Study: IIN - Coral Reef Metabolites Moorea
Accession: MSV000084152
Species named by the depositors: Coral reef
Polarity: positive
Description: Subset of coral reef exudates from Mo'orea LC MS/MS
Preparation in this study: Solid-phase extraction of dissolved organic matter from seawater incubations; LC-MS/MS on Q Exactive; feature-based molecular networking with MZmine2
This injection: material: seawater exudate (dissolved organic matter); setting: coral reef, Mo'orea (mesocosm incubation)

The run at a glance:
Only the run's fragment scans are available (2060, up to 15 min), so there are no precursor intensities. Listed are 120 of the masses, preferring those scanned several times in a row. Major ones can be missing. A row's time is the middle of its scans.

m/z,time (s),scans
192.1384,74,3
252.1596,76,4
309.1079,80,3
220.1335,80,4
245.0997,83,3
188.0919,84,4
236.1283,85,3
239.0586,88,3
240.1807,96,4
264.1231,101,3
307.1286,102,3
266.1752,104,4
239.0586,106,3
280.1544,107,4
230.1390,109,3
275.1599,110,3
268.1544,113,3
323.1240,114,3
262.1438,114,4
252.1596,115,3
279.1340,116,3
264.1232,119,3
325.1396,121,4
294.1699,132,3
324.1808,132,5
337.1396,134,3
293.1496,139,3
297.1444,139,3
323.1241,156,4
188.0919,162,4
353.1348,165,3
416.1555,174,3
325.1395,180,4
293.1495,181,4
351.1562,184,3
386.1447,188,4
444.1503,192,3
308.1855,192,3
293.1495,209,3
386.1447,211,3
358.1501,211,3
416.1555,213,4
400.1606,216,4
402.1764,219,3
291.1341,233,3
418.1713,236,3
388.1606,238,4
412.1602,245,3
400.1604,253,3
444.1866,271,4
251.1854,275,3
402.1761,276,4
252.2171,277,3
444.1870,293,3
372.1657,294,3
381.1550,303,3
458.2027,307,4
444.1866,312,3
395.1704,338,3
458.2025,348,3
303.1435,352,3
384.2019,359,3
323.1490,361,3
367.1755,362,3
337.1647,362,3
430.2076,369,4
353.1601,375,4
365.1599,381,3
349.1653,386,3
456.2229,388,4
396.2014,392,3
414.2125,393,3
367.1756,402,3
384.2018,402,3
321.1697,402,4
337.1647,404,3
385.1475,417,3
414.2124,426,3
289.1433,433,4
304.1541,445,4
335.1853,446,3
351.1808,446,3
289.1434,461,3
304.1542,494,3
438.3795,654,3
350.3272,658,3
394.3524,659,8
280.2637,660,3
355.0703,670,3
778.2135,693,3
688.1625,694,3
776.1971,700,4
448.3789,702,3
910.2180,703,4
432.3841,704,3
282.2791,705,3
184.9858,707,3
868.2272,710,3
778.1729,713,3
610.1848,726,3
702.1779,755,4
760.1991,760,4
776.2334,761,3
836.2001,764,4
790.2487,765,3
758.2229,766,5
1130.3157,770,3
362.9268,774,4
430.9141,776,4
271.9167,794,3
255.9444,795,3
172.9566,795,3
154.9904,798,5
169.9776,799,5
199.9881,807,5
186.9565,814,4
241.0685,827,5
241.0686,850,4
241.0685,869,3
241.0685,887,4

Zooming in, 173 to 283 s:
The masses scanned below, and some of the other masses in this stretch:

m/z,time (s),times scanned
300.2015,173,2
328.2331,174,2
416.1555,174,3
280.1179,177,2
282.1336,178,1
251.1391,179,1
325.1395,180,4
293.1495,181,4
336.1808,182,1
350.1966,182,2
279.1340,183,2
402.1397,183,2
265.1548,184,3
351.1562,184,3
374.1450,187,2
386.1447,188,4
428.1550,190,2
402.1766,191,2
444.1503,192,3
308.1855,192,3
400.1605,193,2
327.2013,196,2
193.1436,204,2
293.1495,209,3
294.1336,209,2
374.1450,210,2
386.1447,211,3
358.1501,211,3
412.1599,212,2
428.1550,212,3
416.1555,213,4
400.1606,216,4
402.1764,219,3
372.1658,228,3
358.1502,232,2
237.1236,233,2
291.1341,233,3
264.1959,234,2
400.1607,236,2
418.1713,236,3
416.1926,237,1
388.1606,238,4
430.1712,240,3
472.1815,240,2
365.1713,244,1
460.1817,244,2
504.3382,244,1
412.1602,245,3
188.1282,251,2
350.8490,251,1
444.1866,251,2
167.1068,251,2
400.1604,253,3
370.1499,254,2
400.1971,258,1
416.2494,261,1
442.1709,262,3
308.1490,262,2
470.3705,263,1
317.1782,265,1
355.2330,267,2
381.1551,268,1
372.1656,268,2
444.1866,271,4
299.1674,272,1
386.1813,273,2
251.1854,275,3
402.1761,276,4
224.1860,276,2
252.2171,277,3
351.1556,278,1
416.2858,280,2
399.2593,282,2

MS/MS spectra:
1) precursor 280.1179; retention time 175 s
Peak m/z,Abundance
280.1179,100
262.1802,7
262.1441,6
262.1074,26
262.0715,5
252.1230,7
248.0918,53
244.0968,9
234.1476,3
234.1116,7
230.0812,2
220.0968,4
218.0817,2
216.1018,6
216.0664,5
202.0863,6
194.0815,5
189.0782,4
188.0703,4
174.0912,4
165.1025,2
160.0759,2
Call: The ion is C14H18NO5+. Confidence 1.00.
Peak formulas, by exact mass: 280.1179 C14H18NO5+ precursor | 262.1074 C14H16NO4+ | 252.1230 C13H18NO4+ | 248.0918 C13H14NO4+ | 244.0968 C14H14NO3+ | 230.0812 C13H12NO3+ | 220.0968 C12H14NO3+ | 218.0817 C12H12NO3+ | 216.1018 C13H14NO2+ | 216.0664 C12H10NO3+ | 202.0863 C12H12NO2+ | 194.0815 C10H12NO3+ | 188.0703 C11H10NO2+ | 174.0912 C11H12NO+ | 160.0759 C10H10NO+

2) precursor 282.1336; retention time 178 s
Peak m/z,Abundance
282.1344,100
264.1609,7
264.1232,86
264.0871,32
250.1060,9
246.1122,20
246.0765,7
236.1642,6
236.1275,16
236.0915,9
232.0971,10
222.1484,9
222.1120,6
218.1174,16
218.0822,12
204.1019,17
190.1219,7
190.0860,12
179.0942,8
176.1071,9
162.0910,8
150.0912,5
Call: The ion is C14H20NO5+. Confidence 1.00.
Peak formulas, by exact mass: 282.1344 C14H20NO5+ precursor | 264.1232 C14H18NO4+ | 246.1122 C14H16NO3+ | 236.1275 C13H18NO3+ | 236.0915 C12H14NO4+ | 232.0971 C13H14NO3+ | 222.1120 C12H16NO3+ | 218.1174 C13H16NO2+ | 218.0822 C12H12NO3+ | 204.1019 C12H14NO2+ | 190.1219 C12H16NO+ | 190.0860 C11H12NO2+ | 176.1071 C11H14NO+ | 162.0910 C10H12NO+ | 150.0912 C9H12NO+

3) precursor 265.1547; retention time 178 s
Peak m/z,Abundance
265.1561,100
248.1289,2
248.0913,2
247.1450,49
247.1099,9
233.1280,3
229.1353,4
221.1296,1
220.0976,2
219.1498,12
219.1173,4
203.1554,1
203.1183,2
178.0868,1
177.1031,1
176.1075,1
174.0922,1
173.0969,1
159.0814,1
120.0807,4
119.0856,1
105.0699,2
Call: The ion is C14H21N2O3+. Confidence 1.00.
Peak formulas, by exact mass: 265.1561 C14H21N2O3+ precursor | 247.1450 C14H19N2O2+ | 233.1280 C13H17N2O2+ | 219.1498 C13H19N2O+ | 203.1183 C12H15N2O+ | 120.0807 C8H10N+ | 105.0699 C8H9+

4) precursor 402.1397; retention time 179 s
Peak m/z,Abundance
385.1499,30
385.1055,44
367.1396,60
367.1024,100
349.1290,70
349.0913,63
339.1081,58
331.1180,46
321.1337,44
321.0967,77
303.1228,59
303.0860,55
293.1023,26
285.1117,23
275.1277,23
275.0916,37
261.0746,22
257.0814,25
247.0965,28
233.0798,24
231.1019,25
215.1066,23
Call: Likely formula C17H20O10 ([M+NH4]+, ion C17H24NO10+). Confidence 0.96.
Peak formulas, by exact mass: 367.1024 C17H19O9+ | 349.0913 C17H17O8+ | 339.1081 C16H19O8+ | 321.0967 C16H17O7+ | 303.0860 C16H15O6+ | 293.1023 C15H17O6+ | 275.1277 C16H19O4+ | 275.0916 C15H15O5+ | 257.0814 C15H13O4+ | 247.0965 C14H15O4+ | 231.1019 C14H15O3+ | 215.1066 C14H15O2+

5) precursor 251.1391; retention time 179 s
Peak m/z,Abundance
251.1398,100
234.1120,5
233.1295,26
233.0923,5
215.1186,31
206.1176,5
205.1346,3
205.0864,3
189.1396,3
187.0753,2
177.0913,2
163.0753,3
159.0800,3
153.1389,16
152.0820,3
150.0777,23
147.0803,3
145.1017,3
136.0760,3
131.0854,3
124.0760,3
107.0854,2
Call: The ion is C13H19N2O3+. Confidence 0.99.
Peak formulas, by exact mass: 251.1398 C13H19N2O3+ precursor | 234.1120 C13H16NO3+ | 233.1295 C13H17N2O2+ | 215.1186 C13H15N2O+ | 206.1176 C12H16NO2+ | 205.1346 C12H17N2O+ | 205.0864 C12H13O3+ | 189.1396 C12H17N2+ | 187.0753 C12H11O2+ | 177.0913 C11H13O2+ | 163.0753 C10H11O2+ | 159.0800 C11H11O+ | 153.1389 C9H17N2+ | 147.0803 C10H11O+ | 145.1017 C11H13+ | 136.0760 C8H10NO+ | 131.0854 C10H11+ | 124.0760 C7H10NO+ | 107.0854 C8H11+

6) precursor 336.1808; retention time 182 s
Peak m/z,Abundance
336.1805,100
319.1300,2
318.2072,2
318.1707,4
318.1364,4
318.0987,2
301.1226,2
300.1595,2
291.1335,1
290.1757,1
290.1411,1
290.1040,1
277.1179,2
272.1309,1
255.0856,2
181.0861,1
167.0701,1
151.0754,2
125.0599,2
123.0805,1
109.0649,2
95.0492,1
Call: The ion is C18H26NO5+. Confidence 0.95.
Peak formulas, by exact mass: 336.1805 C18H26NO5+ precursor | 318.1707 C18H24NO4+ | 300.1595 C18H22NO3+ | 290.1757 C17H24NO3+ | 181.0861 C10H13O3+ | 167.0701 C9H11O3+ | 151.0754 C9H11O2+ | 125.0599 C7H9O2+ | 123.0805 C8H11O+ | 109.0649 C7H9O+ | 95.0492 C6H7O+

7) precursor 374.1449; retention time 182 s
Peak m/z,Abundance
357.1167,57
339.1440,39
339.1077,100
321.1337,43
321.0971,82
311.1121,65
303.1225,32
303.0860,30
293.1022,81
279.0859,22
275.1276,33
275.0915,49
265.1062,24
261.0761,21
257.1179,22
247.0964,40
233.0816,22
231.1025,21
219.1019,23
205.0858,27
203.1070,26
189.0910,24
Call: Likely formula C16H20O9 ([M+NH4]+, ion C16H24NO9+). Confidence 0.98.
Peak formulas, by exact mass: 339.1077 C16H19O8+ | 321.0971 C16H17O7+ | 311.1121 C15H19O7+ | 303.0860 C16H15O6+ | 293.1022 C15H17O6+ | 279.0859 C14H15O6+ | 275.0915 C15H15O5+ | 261.0761 C14H13O5+ | 247.0964 C14H15O4+ | 233.0816 C13H13O4+ | 231.1025 C14H15O3+ | 219.1019 C13H15O3+ | 205.0858 C12H13O3+ | 203.1070 C13H15O2+ | 189.0910 C12H13O2+

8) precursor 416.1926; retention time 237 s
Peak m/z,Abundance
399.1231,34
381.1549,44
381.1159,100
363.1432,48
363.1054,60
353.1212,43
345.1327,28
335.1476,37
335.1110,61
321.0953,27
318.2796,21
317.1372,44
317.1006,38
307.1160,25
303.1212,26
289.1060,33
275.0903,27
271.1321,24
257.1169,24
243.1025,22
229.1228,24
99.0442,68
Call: Likely formula C19H26O9 ([M+NH4]+, ion C19H30NO9+).

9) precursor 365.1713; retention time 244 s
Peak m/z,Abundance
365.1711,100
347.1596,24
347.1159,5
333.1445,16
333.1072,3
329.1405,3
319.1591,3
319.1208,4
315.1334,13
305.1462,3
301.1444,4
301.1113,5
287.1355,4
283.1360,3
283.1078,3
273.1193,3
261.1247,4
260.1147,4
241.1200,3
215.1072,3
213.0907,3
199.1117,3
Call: Likely formula C18H24N2O6 ([M+H]+, ion C18H25N2O6+). A better scan would help confirm this. Confidence 0.79.
Peak formulas, by exact mass: 365.1711 C18H25N2O6+ precursor | 347.1596 C18H23N2O5+ | 333.1445 C17H21N2O5+ | 315.1334 C17H19N2O4+ | 283.1078 C16H15N2O3+ | 215.1072 C14H15O2+ | 213.0907 C14H13O2+ | 199.1117 C14H15O+

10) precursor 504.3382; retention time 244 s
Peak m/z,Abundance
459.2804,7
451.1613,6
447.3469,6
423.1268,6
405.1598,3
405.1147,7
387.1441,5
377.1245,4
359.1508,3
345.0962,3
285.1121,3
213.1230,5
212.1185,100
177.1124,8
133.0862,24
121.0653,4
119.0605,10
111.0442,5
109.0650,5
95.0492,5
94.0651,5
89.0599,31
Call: Tentative composition C22H50NO11+.

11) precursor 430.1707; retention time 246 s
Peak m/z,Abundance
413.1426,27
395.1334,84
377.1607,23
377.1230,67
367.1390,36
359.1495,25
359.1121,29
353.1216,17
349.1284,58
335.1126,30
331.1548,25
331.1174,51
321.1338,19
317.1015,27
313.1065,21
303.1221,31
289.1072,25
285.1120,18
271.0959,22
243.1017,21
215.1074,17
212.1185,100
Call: Likely formula C19H24O10 ([M+NH4]+, ion C19H28NO10+). Confidence 0.95.
Peak formulas, by exact mass: 395.1334 C19H23O9+ | 377.1230 C19H21O8+ | 367.1390 C18H23O8+ | 359.1121 C19H19O7+ | 349.1284 C18H21O7+ | 335.1126 C17H19O7+ | 331.1174 C18H19O6+ | 321.1338 C17H21O6+ | 317.1015 C17H17O6+ | 313.1065 C18H17O5+ | 303.1221 C17H19O5+ | 289.1072 C16H17O5+ | 285.1120 C17H17O4+ | 271.0959 C16H15O4+ | 215.1074 C14H15O2+

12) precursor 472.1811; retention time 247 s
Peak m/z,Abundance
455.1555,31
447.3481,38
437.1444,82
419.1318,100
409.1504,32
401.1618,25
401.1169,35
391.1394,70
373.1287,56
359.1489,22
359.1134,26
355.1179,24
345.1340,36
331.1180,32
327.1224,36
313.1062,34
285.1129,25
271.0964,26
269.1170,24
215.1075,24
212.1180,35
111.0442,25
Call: Likely formula C21H26O11 ([M+NH4]+, ion C21H30NO11+). Confidence 0.86.
Peak formulas, by exact mass: 455.1555 C21H27O11+ | 437.1444 C21H25O10+ | 409.1504 C20H25O9+ | 391.1394 C20H23O8+ | 373.1287 C20H21O7+ | 359.1489 C20H23O6+ | 359.1134 C19H19O7+ | 355.1179 C20H19O6+ | 345.1340 C19H21O6+ | 331.1180 C18H19O6+ | 327.1224 C19H19O5+ | 313.1062 C18H17O5+ | 215.1075 C14H15O2+ | 111.0442 C6H7O2+

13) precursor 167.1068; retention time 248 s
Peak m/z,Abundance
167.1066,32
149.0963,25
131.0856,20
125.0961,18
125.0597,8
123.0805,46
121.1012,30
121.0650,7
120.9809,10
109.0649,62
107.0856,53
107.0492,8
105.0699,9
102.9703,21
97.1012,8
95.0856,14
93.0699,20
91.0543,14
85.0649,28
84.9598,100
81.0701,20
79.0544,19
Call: Likely formula C10H14O2 ([M+H]+, ion C10H15O2+). Confidence 0.83.
Peak formulas, by exact mass: 167.1066 C10H15O2+ precursor | 149.0963 C10H13O+ | 131.0856 C10H11+ | 125.0961 C8H13O+ | 125.0597 C7H9O2+ | 123.0805 C8H11O+ | 121.1012 C9H13+ | 121.0650 C8H9O+ | 109.0649 C7H9O+ | 107.0856 C8H11+ | 107.0492 C7H7O+ | 105.0699 C8H9+ | 97.1012 C7H13+ | 95.0856 C7H11+ | 93.0699 C7H9+ | 91.0543 C7H7+ | 85.0649 C5H9O+ | 81.0701 C6H9+ | 79.0544 C6H7+

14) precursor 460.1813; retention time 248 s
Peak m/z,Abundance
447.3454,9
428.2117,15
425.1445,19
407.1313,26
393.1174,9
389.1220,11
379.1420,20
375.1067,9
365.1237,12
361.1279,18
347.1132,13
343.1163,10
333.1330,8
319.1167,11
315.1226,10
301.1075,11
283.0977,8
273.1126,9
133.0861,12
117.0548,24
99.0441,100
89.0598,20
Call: Likely formula C20H26O11 ([M+NH4]+, ion C20H30NO11+). A better scan would help confirm this. Confidence 0.83.
Peak formulas, by exact mass: 425.1445 C20H25O10+ | 393.1174 C19H21O9+ | 375.1067 C19H19O8+ | 365.1237 C18H21O8+ | 361.1279 C19H21O7+ | 347.1132 C18H19O7+ | 333.1330 C18H21O6+ | 315.1226 C18H19O5+ | 301.1075 C17H17O5+ | 133.0861 C6H13O3+ | 117.0548 C5H9O3+ | 99.0441 C5H7O2+ | 89.0598 C4H9O2+

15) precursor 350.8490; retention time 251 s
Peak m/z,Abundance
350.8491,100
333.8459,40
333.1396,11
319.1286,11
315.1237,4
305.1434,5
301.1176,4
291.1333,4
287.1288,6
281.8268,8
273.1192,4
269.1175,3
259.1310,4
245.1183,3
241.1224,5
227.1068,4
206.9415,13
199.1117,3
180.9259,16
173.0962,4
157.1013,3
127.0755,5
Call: Small ions: 127.0755 C7H11O2+.

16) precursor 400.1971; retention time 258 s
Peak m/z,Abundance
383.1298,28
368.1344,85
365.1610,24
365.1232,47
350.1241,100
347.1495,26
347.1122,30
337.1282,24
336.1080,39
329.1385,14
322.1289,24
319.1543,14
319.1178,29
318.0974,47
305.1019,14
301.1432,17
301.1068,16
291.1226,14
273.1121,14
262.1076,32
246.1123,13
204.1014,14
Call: The ion is C19H30NO8+. A better scan would help confirm this. Some main peaks are unassigned, so the spectrum may be mixed.

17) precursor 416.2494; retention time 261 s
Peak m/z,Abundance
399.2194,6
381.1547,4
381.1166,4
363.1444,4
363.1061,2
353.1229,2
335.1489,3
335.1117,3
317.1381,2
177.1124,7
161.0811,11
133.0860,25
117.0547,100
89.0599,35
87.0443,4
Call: [M+NH4]+ of C17H34O10; a weak lead is COC(=O)COCCOCCOCCOCCOCCOCCOCCO or something close to it. Confidence 0.52. Likely class: Carboxylic acids and derivatives.
Chance of each structure for C17H34O10 [M+NH4]+: COC(=O)COCCOCCOCCOCCOCCOCCOCCO, p=0.38 | something else, p=0.62
Peak formulas, by exact mass: 177.1124 C8H17O4+ | 161.0811 C7H13O4+ | 133.0860 C6H13O3+ | 117.0547 C5H9O3+ | 89.0599 C4H9O2+

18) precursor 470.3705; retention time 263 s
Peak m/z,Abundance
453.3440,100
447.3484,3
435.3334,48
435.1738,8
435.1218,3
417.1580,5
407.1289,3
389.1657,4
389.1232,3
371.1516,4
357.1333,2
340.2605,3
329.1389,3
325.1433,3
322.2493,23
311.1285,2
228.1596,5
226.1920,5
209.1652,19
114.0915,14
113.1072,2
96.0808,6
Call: [M+NH4]+ of C24H44N4O4; a weak lead is O=C1CCCCCNC(=O)CCCCCNC(=O)CCCCCNC(=O)CCCCCN1 or something close to it. Confidence 0.51.
Chance of each structure for C24H44N4O4 [M+NH4]+: O=C1CCCCCNC(=O)CCCCCNC(=O)CCCCCNC(=O)CCCCCN1, p=0.27 | something else, p=0.73
Peak formulas, by exact mass: 453.3440 C24H45N4O4+ | 435.3334 C24H43N4O3+ | 322.2493 C18H32N3O2+ | 228.1596 C12H22NO3+ | 226.1920 C12H24N3O+ | 209.1652 C12H21N2O+ | 114.0915 C6H12NO+ | 96.0808 C6H10N+

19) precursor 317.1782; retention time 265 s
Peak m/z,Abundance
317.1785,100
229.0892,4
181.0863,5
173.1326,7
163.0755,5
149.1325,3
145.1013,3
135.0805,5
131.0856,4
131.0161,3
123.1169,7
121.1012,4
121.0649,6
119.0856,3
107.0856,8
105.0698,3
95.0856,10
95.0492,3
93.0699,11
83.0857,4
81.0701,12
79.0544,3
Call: Formula candidates: C16H29O4S+ 0.55. Top candidate: [M+H]+ of C16H28O4S. If C16H29O4S+: peaks explained: 229.0892 C11H17O3S+, 181.0863 C10H13O3+, 173.1326 C13H17+, 163.0755 C10H11O2+, 149.1325 C11H17+, 145.1013 C11H13+, 135.0805 C9H11O+, 131.0856 C10H11+, 131.0161 C5H7O2S+, 123.1169 C9H15+, 121.1012 C9H13+, 121.0649 C8H9O+, 119.0856 C9H11+, 107.0856 C8H11+, 105.0698 C8H9+, 95.0856 C7H11+, 95.0492 C6H7O+, 93.0699 C7H9+, 83.0857 C6H11+, 81.0701 C6H9+, 79.0544 C6H7+.

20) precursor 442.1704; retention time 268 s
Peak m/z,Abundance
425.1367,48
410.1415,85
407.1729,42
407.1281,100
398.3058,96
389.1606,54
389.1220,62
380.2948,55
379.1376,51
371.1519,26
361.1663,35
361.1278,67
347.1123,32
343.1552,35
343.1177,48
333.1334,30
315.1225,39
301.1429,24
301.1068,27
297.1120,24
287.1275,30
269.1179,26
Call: Tentative composition C20H28NO10+. A better scan would help confirm this.

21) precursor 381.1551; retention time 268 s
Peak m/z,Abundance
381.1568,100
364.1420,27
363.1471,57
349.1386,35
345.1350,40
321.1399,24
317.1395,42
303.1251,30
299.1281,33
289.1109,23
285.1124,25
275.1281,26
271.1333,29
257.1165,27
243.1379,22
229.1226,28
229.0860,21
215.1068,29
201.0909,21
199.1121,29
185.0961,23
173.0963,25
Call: Likely formula C19H24O8 ([M+H]+, ion C19H25O8+). Confidence 0.89.
Peak formulas, by exact mass: 381.1568 C19H25O8+ precursor | 317.1395 C18H21O5+ | 299.1281 C18H19O4+ | 285.1124 C17H17O4+ | 275.1281 C16H19O4+ | 271.1333 C17H19O3+ | 257.1165 C16H17O3+ | 243.1379 C16H19O2+ | 229.1226 C15H17O2+ | 229.0860 C14H13O3+ | 215.1068 C14H15O2+ | 201.0909 C13H13O2+ | 199.1121 C14H15O+ | 185.0961 C13H13O+ | 173.0963 C12H13O+

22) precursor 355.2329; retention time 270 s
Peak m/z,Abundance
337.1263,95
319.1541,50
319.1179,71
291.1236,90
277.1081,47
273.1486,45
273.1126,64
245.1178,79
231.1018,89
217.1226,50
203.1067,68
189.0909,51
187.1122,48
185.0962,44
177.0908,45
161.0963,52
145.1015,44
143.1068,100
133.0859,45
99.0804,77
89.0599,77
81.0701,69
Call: Likely formula C16H34O8 ([M+H]+, ion C16H35O8+). A better scan would help confirm this. Confidence 0.78.
Peak formulas, by exact mass: 189.0909 C12H13O2+ | 187.1122 C13H15O+ | 185.0962 C13H13O+ | 177.0908 C11H13O2+ | 161.0963 C11H13O+ | 145.1015 C11H13+ | 143.1068 C8H15O2+ | 133.0859 C6H13O3+ | 99.0804 C6H11O+ | 89.0599 C4H9O2+ | 81.0701 C6H9+

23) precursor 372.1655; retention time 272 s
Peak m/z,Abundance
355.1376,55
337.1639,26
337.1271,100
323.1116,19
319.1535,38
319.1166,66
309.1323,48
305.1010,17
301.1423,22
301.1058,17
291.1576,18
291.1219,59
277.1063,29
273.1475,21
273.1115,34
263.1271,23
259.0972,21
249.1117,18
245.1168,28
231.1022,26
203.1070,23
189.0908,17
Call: Likely formula C17H22O8 ([M+NH4]+, ion C17H26NO8+). Confidence 0.96.
Peak formulas, by exact mass: 291.1219 C16H19O5+ | 277.1063 C15H17O5+ | 273.1115 C16H17O4+ | 263.1271 C15H19O4+ | 259.0972 C15H15O4+ | 249.1117 C14H17O4+ | 245.1168 C15H17O3+ | 231.1022 C14H15O3+ | 203.1070 C13H15O2+ | 189.0908 C12H13O2+

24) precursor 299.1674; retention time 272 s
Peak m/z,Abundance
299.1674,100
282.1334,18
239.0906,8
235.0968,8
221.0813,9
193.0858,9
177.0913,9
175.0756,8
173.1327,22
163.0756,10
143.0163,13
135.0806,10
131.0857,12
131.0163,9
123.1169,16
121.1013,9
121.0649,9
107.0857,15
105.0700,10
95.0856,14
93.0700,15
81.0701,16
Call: Small ions: 135.0806 C9H11O+, 123.1169 C9H15+, 121.1013 C9H13+, 121.0649 C8H9O+, 107.0857 C8H11+, 105.0700 C8H9+, 95.0856 C7H11+, 93.0700 C7H9+, 81.0701 C6H9+.

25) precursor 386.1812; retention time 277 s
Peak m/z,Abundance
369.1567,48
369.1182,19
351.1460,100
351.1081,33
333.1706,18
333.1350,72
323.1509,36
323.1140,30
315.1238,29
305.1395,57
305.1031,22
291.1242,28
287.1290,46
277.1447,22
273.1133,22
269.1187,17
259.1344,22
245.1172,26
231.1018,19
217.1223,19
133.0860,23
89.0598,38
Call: Likely formula C18H24O8 ([M+NH4]+, ion C18H28NO8+).

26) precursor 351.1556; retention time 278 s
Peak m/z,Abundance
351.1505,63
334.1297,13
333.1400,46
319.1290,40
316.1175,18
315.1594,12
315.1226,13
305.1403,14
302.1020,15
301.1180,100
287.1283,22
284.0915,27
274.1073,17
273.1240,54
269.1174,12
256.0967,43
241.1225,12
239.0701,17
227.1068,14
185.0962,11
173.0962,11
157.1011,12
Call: Precursor loses NH3 to 334.1297, CH4O to 319.1290, H2O + NH3 to 316.1175. Small ions: 157.1011 C12H13+.

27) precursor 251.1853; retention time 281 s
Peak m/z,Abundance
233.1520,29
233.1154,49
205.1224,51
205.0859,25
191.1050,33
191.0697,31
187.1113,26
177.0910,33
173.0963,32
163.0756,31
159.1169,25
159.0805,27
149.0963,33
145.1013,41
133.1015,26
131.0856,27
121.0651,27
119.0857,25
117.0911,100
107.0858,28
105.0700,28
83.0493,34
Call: Small ions: 117.0911 C6H13O2+.

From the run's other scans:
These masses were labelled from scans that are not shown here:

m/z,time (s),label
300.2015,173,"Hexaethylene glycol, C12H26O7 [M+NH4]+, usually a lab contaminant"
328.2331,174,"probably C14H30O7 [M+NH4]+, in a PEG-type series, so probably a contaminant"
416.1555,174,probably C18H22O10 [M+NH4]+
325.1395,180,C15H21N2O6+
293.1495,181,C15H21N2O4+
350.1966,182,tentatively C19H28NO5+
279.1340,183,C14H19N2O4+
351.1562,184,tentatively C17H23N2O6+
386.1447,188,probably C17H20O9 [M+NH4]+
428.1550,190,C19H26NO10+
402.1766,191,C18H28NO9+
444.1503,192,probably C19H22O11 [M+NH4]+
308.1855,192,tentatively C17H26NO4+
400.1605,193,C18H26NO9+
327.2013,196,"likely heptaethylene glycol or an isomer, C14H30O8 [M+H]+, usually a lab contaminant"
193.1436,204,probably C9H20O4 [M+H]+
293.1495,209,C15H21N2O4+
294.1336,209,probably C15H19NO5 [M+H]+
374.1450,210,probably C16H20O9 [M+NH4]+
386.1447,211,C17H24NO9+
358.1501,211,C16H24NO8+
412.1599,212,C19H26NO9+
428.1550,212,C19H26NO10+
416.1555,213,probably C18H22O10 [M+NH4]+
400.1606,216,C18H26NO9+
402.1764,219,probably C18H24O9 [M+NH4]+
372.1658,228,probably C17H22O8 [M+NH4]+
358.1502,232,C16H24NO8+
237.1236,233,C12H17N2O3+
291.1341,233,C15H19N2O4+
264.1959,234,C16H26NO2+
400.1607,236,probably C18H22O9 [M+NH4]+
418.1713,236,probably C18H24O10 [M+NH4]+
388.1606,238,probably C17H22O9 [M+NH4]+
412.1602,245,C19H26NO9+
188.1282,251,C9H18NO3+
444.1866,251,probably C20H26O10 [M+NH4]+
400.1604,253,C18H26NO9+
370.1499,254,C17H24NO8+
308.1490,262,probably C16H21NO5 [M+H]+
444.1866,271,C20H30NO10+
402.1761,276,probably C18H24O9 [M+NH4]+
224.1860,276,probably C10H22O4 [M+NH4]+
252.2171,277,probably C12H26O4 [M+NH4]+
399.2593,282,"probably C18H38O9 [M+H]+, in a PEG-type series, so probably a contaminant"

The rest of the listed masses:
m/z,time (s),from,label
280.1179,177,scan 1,C14H18NO5+
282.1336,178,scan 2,C14H20NO5+
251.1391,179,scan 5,C13H19N2O3+
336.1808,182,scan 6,C18H26NO5+
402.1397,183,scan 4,probably C17H20O10 [M+NH4]+
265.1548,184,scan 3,C14H21N2O3+
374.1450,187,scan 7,probably C16H20O9 [M+NH4]+
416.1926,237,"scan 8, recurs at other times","probably C19H26O9 [M+NH4]+ (perhaps background, or a peak's tail)"
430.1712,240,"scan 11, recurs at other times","probably C19H24O10 [M+NH4]+ (perhaps background, or a peak's tail)"
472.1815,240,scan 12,probably C21H26O11 [M+NH4]+
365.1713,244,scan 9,probably C18H24N2O6 [M+H]+
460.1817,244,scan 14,probably C20H26O11 [M+NH4]+
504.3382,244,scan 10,"tentatively C22H50NO11+, in a PEG-type series, so probably a contaminant"
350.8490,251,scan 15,unassigned
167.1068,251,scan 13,probably C10H14O2 [M+H]+
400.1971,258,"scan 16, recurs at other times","probably C19H30NO8+ (the spectrum may be mixed) (perhaps background, or a peak's tail)"
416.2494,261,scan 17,"tentatively COC(=O)COCCOCCOCCOCCOCCOCCOCCO or an isomer, C17H34O10 [M+NH4]+, usually a lab contaminant"
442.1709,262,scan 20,tentatively C20H28NO10+
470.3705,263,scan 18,"tentatively O=C1CCCCCNC(=O)CCCCCNC(=O)CCCCCNC(=O)CCCCCN1 or an isomer, C24H44N4O4 [M+NH4]+, usually a lab contaminant"
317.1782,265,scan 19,unassigned
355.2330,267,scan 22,"probably C16H34O8 [M+H]+, in a PEG-type series, so probably a contaminant"
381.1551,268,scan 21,probably C19H24O8 [M+H]+
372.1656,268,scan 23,probably C17H22O8 [M+NH4]+
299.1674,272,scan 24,unassigned
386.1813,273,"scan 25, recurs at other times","probably C18H24O8 [M+NH4]+ (perhaps background, or a peak's tail)"
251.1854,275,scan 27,unassigned
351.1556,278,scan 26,unassigned
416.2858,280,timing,"probably [M+NH4]+ of the molecule that gives 399.2593 (C18H38O9), in a PEG-type series, so probably a contaminant"

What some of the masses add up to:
- At 282 s, 2 masses probably come from one molecule, C18H38O9, in a PEG-type series, so probably a contaminant: 399.2593 [M+H]+ and 416.2858 [M+NH4]+.